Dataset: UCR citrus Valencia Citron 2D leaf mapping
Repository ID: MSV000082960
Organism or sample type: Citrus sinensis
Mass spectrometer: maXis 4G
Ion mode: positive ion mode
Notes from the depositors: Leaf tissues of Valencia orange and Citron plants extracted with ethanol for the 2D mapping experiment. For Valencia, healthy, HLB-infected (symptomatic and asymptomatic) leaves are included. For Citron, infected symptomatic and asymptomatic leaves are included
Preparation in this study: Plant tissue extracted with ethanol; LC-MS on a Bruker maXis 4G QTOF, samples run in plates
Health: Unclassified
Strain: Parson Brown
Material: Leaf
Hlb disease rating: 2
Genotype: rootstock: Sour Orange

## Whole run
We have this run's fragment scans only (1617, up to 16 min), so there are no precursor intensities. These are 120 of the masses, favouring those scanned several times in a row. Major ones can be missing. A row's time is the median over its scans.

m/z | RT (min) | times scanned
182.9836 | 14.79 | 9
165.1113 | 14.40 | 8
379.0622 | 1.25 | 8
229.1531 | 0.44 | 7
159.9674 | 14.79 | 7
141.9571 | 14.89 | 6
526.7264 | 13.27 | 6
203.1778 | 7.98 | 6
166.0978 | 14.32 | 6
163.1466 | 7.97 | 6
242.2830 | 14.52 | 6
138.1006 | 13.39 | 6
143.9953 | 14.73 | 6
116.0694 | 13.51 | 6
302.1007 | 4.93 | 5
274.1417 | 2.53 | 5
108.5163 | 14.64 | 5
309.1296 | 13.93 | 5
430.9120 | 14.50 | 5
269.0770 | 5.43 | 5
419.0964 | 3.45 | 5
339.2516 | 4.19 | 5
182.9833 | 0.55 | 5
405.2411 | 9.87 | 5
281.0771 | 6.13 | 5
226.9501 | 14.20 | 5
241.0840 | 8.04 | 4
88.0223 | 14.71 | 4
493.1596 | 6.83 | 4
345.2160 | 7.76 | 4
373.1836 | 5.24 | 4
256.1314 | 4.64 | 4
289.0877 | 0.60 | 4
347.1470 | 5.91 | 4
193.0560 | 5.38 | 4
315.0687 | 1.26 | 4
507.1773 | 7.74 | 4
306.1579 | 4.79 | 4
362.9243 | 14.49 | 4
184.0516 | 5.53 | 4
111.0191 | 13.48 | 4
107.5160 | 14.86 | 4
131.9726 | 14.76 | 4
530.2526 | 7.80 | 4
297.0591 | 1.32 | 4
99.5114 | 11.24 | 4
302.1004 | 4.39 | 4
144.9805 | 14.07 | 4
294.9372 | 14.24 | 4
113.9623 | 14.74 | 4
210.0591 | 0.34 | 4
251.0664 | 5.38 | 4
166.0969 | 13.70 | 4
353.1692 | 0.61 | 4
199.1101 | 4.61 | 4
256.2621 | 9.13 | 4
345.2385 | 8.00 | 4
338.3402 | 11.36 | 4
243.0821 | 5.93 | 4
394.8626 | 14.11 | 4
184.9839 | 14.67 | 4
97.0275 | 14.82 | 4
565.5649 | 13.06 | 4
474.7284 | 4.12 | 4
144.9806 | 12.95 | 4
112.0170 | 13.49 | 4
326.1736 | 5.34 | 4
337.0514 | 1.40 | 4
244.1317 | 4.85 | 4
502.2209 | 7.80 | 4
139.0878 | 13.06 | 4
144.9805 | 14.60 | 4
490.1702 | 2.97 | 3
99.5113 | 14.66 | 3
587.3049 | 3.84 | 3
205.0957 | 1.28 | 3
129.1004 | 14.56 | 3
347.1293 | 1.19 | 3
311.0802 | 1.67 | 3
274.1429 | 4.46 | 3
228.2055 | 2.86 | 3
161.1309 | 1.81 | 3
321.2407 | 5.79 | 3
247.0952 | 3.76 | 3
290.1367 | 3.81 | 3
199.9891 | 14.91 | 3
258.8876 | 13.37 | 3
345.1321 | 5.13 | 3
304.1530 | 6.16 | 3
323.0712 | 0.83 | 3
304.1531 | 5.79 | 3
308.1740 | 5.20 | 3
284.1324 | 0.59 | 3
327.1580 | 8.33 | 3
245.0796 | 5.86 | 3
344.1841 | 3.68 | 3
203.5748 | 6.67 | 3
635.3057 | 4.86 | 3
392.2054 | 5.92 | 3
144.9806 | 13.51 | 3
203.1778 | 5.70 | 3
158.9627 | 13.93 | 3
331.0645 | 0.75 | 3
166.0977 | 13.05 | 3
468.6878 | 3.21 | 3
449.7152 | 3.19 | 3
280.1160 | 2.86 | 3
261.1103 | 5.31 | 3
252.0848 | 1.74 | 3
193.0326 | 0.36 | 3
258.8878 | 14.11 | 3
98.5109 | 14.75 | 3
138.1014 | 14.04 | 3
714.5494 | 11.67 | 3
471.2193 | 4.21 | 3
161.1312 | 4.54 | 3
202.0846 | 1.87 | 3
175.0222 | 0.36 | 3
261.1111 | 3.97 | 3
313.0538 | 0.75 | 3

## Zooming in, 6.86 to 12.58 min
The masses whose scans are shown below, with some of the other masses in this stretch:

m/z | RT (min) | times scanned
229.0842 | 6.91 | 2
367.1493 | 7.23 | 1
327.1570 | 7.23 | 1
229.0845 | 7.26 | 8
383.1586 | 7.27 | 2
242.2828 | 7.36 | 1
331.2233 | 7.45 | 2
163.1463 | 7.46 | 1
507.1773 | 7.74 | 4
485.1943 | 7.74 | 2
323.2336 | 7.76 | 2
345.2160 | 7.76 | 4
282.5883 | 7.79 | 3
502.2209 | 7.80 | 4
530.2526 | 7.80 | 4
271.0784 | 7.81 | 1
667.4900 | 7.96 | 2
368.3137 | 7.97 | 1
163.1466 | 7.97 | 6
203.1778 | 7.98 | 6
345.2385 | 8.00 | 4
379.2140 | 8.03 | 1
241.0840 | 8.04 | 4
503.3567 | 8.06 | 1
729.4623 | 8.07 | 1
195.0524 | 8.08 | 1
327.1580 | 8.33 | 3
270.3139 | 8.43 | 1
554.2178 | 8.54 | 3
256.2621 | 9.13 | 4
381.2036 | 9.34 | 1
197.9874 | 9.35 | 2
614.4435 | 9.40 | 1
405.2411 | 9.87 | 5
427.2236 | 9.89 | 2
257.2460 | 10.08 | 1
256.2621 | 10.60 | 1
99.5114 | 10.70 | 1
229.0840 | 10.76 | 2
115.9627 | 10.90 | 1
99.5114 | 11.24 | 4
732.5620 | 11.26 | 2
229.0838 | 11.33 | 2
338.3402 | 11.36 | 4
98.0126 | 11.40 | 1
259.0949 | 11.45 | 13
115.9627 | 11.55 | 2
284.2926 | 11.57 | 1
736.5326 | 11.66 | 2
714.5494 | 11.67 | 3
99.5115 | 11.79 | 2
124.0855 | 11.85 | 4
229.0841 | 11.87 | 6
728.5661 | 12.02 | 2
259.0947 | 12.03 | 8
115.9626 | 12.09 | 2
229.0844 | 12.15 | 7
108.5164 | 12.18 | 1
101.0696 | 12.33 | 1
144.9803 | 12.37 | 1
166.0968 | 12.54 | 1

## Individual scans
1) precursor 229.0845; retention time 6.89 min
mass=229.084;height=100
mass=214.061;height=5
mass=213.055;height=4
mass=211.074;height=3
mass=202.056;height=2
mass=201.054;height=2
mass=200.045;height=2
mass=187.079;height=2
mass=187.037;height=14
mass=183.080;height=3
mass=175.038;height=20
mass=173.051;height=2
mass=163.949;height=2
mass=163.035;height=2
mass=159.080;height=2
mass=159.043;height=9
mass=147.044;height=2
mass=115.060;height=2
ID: C14H13O3+; most likely C14H12O3 as [M+H]+. No structure assigned.
Peak assignments:
- 147.044 C9H7O2+ (C5H6O lost)
- 159.043 C10H7O2+ (C4H6O lost)
- 159.080 C11H11O+ (C3H2O2 lost)
- 175.038 C10H7O3+ (C4H6 lost)
- 183.080 C13H11O+ (CH2O2 lost)
- 187.037 C11H7O3+ (C3H6 lost)
- 201.054 C12H9O3+ (C2H4 lost)
- 211.074 C14H11O2+ (H2O lost)
- 213.055 C13H9O3+ (CH4 lost)
- 229.084 C14H13O3+ (precursor)
Ranked candidates for C14H12O3 [M+H]+:
- Seselin, CC1(C)C=Cc2c(ccc3ccc(=O)oc23)O1: 18%
- Xanthyletin, CC1(C)C=Cc2cc3ccc(=O)oc3cc2O1: 11%
- not listed: 71%

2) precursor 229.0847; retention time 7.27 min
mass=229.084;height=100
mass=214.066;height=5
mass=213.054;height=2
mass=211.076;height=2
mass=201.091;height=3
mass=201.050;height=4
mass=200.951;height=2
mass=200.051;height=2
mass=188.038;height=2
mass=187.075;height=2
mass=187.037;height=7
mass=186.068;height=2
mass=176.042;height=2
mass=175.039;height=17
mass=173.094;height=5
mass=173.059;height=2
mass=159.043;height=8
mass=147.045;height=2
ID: C14H13O3+; most likely C14H12O3 as [M+H]+. No structure assigned.
Peak assignments:
- 147.045 C9H7O2+ (C5H6O lost)
- 159.043 C10H7O2+ (C4H6O lost)
- 173.059 C11H9O2+ (C3H4O lost)
- 175.039 C10H7O3+ (C4H6 lost)
- 187.037 C11H7O3+ (C3H6 lost)
- 187.075 C12H11O2+ (C2H2O lost)
- 201.091 C13H13O2+ (CO lost)
- 211.076 C14H11O2+ (H2O lost)
- 213.054 C13H9O3+ (CH4 lost)
- 229.084 C14H13O3+ (precursor)
Ranked candidates for C14H12O3 [M+H]+:
- Seselin, CC1(C)C=Cc2c(ccc3ccc(=O)oc23)O1: 18%
- Xanthyletin, CC1(C)C=Cc2cc3ccc(=O)oc3cc2O1: 11%
- not listed: 71%

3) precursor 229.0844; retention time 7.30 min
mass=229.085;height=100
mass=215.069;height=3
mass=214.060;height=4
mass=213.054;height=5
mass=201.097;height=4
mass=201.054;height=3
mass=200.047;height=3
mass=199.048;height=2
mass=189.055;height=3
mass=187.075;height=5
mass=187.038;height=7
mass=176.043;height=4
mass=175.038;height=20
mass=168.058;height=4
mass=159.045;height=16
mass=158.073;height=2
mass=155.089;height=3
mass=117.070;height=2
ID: C14H13O3+; most likely C14H12O3 as [M+H]+. No structure assigned.
Peak assignments:
- 117.070 C9H9+
- 159.045 C10H7O2+ (C4H6O lost)
- 175.038 C10H7O3+ (C4H6 lost)
- 187.038 C11H7O3+ (C3H6 lost)
- 187.075 C12H11O2+ (C2H2O lost)
- 189.055 C11H9O3+ (C3H4 lost)
- 201.054 C12H9O3+ (C2H4 lost)
- 213.054 C13H9O3+ (CH4 lost)
- 215.069 C13H11O3+ (CH2 lost)
- 229.085 C14H13O3+ (precursor)
Ranked candidates for C14H12O3 [M+H]+:
- Seselin, CC1(C)C=Cc2c(ccc3ccc(=O)oc23)O1: 18%
- Xanthyletin, CC1(C)C=Cc2cc3ccc(=O)oc3cc2O1: 11%
- not listed: 71%

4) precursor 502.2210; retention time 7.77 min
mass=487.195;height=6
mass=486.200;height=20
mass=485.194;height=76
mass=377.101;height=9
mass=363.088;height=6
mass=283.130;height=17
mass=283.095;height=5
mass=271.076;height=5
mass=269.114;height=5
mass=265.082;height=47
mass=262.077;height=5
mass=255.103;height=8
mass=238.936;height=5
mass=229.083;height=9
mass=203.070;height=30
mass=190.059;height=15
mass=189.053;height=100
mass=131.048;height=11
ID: C30H32NO6+; most likely C30H28O6 as [M+NH4]+. No structure assigned. Class: Coumarins and derivatives.
Peak assignments:
- 131.048 C9H7O+
- 189.053 C11H9O3+
- 203.070 C12H11O3+
- 255.103 C16H15O3+
- 271.076 C19H11O2+
- 283.095 C17H15O4+
- 363.088 C21H15O6+
- 377.101 C22H17O6+
- 485.194 C30H29O6+ (NH3 lost)

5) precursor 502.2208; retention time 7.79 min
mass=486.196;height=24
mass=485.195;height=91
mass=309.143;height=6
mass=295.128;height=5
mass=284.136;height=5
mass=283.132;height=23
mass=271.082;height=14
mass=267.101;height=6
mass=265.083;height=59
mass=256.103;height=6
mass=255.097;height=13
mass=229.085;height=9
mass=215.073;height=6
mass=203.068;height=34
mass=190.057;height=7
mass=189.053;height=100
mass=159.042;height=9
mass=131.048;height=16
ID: C30H32NO6+; most likely C30H28O6 as [M+NH4]+. No structure assigned. Class: Coumarins and derivatives.
Peak assignments:
- 131.048 C9H7O+
- 189.053 C11H9O3+
- 229.085 C14H13O3+
- 265.083 C17H13O3+
- 267.101 C17H15O3+
- 283.132 C18H19O3+
- 485.195 C30H29O6+ (NH3 lost)

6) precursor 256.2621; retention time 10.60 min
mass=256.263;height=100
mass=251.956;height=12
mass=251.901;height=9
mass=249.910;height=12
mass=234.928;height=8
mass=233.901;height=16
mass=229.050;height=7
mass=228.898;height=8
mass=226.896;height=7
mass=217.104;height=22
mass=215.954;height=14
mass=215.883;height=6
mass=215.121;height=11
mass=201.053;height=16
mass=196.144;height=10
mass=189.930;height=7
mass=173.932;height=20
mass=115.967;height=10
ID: Ion formula probably C16H34NO+. A better scan would help confirm this. Some main peaks are unassigned, so the spectrum may be mixed.

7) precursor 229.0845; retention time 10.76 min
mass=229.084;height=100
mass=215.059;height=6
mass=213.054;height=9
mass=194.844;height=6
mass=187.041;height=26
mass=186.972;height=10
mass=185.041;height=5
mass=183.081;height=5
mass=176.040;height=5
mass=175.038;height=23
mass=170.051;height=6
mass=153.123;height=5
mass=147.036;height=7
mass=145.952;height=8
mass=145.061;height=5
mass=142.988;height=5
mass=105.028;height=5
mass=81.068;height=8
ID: The ion is C14H13O3+. A better scan would help confirm this.

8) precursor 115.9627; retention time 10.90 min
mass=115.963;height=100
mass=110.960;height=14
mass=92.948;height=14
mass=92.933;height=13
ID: Likely inorganic or metal-containing ion.

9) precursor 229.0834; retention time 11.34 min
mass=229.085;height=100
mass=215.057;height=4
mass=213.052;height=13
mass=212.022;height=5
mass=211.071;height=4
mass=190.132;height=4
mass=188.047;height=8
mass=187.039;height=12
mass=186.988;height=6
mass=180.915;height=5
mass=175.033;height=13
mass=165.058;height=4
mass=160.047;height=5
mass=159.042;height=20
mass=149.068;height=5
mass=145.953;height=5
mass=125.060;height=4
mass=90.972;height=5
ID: Formula: undetermined. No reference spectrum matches.

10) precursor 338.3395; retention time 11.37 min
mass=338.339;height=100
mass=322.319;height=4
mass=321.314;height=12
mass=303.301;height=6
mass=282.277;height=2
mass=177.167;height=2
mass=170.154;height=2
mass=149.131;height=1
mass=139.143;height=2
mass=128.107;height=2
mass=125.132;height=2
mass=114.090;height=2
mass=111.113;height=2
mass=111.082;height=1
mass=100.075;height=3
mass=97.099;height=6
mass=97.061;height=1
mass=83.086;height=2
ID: Likely the lipid FA 22:1 amide (C22H43NO, [M+H]+).

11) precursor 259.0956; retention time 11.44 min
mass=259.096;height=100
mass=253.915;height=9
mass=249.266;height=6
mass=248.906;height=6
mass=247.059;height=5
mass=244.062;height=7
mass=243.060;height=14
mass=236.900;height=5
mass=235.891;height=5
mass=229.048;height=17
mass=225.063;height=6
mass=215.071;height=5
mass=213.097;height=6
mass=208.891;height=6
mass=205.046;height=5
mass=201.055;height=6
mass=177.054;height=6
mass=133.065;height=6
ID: Ion formula probably C15H15O4+.

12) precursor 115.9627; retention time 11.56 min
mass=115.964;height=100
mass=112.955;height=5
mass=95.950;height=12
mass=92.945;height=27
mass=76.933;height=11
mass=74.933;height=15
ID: Likely inorganic or metal-containing ion. A better scan would help confirm this.

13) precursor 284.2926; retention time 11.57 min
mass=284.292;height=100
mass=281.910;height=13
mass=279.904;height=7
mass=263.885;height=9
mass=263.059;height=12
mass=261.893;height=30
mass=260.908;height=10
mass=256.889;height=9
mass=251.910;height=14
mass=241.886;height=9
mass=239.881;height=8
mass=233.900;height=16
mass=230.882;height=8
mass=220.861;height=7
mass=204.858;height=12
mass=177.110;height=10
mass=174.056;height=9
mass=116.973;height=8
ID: Ion formula probably C18H38NO+. A better scan would help confirm this.

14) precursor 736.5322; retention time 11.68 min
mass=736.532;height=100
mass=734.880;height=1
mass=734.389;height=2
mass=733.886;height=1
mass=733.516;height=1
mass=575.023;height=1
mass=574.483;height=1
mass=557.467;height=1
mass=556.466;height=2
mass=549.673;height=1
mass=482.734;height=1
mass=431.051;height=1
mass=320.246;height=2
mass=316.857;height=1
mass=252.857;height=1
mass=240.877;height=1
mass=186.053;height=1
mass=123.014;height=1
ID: Ion formula probably C40H75NNaO9+. This ion alone may not settle the call.

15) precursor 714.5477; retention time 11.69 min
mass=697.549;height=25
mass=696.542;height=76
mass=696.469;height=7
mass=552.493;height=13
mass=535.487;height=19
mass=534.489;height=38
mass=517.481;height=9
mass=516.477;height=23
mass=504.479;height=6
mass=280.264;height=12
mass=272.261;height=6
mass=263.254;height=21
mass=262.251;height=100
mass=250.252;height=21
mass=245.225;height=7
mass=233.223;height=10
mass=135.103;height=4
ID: A weak lead: HexCer 34:2;O3, C40H75NO9, [M+H]+.
Peak assignments:
- 245.225 C18H29+
- 250.252 C17H32N+
- 262.251 C18H32N+
- 280.264 C18H34NO+
- 504.479 C33H62NO2+
- 516.477 C34H62NO2+
- 534.489 C34H64NO3+
- 535.487 C38H63O+
- 696.542 C40H74NO8+ (H2O lost)

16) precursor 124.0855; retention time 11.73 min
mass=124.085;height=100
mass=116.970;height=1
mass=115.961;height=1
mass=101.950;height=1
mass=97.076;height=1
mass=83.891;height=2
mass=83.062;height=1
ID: Likely inorganic or metal-containing ion. A better scan would help confirm this.

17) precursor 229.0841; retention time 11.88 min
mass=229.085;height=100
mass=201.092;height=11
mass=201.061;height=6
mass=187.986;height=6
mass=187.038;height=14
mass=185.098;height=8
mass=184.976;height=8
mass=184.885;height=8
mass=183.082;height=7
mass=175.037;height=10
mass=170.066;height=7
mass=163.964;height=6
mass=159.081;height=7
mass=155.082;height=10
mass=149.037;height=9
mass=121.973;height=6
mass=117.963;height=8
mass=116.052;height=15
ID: The ion is C14H13O3+. A better scan would help confirm this.

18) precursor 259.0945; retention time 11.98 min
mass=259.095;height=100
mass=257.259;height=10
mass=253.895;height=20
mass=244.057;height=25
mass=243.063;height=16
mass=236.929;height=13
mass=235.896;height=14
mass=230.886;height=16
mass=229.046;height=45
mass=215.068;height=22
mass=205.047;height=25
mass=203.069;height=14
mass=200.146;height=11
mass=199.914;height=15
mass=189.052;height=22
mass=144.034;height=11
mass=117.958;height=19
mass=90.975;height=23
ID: The ion is C15H15O4+. A better scan would help confirm this. Some main peaks are unassigned, so the spectrum may be mixed.

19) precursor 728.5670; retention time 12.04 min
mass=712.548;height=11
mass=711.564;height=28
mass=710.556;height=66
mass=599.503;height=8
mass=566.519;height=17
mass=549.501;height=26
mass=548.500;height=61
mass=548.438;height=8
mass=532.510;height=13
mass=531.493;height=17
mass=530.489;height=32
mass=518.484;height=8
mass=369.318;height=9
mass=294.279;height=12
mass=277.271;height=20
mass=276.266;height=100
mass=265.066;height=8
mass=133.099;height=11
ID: [M+H]+ of HexCer 35:2;O3, C41H77NO9.
Peak assignments:
- 276.266 C19H34N+
- 294.279 C19H36NO+
- 369.318 C26H41O+
- 532.510 C35H66NO2+
- 548.500 C35H66NO3+
- 599.503 C39H67O4+
- 710.556 C41H76NO8+ (H2O lost)

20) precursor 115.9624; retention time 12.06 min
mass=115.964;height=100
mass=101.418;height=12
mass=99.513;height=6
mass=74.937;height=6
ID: Likely inorganic or metal-containing ion. A better scan would help confirm this.

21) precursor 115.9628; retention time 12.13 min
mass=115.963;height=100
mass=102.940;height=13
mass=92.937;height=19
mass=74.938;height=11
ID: Likely inorganic or metal-containing ion. A better scan would help confirm this.

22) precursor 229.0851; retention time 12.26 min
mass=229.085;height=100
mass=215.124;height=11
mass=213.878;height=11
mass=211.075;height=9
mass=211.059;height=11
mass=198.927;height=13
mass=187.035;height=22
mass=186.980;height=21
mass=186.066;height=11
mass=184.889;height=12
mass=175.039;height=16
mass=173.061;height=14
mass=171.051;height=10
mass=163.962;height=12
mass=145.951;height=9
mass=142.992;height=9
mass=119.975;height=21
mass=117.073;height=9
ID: The ion is C14H13O3+. A better scan would help confirm this.

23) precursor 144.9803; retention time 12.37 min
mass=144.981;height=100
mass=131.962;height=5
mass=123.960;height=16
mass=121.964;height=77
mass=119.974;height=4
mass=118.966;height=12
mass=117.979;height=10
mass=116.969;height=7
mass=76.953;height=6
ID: Likely inorganic or metal-containing ion.

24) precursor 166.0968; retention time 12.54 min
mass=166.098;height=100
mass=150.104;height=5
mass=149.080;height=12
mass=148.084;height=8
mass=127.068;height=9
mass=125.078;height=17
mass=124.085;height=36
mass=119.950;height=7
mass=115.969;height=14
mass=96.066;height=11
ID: Ion formula probably C8H12N3O+. A better scan would help confirm this.

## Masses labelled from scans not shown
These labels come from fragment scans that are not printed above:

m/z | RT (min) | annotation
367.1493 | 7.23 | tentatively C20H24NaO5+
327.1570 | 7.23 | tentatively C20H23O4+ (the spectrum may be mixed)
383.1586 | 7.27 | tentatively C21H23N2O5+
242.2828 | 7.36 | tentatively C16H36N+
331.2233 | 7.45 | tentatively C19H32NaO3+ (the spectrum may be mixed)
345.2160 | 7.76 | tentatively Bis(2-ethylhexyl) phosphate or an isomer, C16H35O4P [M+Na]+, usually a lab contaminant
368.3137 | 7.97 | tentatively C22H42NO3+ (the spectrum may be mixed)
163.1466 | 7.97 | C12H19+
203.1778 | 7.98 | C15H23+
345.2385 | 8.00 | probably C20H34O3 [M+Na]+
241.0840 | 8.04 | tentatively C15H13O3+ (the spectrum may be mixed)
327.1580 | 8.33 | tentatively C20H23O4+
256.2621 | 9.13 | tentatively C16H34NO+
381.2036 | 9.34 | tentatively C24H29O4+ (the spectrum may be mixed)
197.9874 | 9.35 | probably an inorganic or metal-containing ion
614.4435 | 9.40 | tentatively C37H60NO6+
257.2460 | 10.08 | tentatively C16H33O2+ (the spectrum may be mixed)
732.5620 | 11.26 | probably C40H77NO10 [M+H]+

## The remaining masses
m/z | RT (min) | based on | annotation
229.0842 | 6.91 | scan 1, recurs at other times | probably C14H12O3 [M+H]+ (perhaps background, or a peak's tail)
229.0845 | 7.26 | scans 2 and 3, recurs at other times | probably C14H12O3 [M+H]+ (perhaps background, or a peak's tail)
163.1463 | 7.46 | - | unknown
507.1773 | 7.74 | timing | probably [M+Na]+ of the molecule that gives 502.2209 (C30H28O6)
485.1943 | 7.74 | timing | probably [M+H]+ of the molecule that gives 502.2209 (C30H28O6)
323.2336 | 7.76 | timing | probably [M+H]+ of the molecule that gives 345.2160 (tentatively Bis(2-ethylhexyl) phosphate or an isomer), usually a lab contaminant
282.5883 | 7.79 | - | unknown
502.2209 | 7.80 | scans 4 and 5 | probably C30H28O6 [M+NH4]+
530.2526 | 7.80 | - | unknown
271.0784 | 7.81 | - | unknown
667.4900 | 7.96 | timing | probably [2M+Na]+ of the molecule that gives 345.2385 (C20H34O3)
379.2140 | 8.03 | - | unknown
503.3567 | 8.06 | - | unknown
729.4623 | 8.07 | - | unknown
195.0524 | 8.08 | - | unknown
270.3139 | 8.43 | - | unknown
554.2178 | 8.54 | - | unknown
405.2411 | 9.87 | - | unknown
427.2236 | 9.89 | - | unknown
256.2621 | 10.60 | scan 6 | tentatively C16H34NO+ (the spectrum may be mixed)
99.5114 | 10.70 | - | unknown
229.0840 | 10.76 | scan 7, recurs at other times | probably C14H13O3+ (perhaps background, or a peak's tail)
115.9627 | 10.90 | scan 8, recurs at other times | probably an inorganic or metal-containing ion (perhaps background, or a peak's tail)
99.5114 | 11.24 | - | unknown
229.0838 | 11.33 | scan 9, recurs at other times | unknown (perhaps background, or a peak's tail)
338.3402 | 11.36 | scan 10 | likely FA 22:1 amide, C22H43NO [M+H]+, usually a lab contaminant
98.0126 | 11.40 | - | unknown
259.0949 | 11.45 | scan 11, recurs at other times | tentatively C15H15O4+ (perhaps background, or a peak's tail)
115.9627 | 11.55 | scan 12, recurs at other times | probably an inorganic or metal-containing ion (perhaps background, or a peak's tail)
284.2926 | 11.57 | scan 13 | tentatively C18H38NO+
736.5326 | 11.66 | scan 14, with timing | probably [M+Na]+ of the molecule that gives 714.5494 (tentatively HexCer 34:2;O3)
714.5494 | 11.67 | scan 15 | tentatively HexCer 34:2;O3, C40H75NO9 [M+H]+
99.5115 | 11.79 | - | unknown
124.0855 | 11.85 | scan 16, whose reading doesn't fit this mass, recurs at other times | unknown (perhaps background, or a peak's tail)
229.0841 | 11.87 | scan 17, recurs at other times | probably C14H13O3+ (perhaps background, or a peak's tail)
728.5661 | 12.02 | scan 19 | HexCer 35:2;O3, C41H77NO9 [M+H]+
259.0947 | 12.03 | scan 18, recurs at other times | probably C15H15O4+ (the spectrum may be mixed) (perhaps background, or a peak's tail)
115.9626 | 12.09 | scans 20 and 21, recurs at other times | probably an inorganic or metal-containing ion (perhaps background, or a peak's tail)
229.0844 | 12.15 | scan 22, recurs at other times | probably C14H13O3+ (perhaps background, or a peak's tail)
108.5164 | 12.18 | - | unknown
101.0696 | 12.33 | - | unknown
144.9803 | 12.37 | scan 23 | probably an inorganic or metal-containing ion
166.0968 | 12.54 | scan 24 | tentatively C8H12N3O+

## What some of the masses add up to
- At 7.76 min, 2 masses probably come from one molecule, tentatively Bis(2-ethylhexyl) phosphate or an isomer (C16H35O4P), usually a lab contaminant: 345.2160 [M+Na]+ and 323.2336 [M+H]+.
- At 7.80 min, 3 masses probably come from one molecule, C30H28O6: 502.2209 [M+NH4]+, 485.1943 [M+H]+ and 507.1773 [M+Na]+.
- At 8.00 min, 2 masses probably come from one molecule, C20H34O3: 345.2385 [M+Na]+ and 667.4900 [2M+Na]+.
- At 11.67 min, 2 masses probably come from one molecule, tentatively HexCer 34:2;O3 (C40H75NO9): 714.5494 [M+H]+ and 736.5326 [M+Na]+.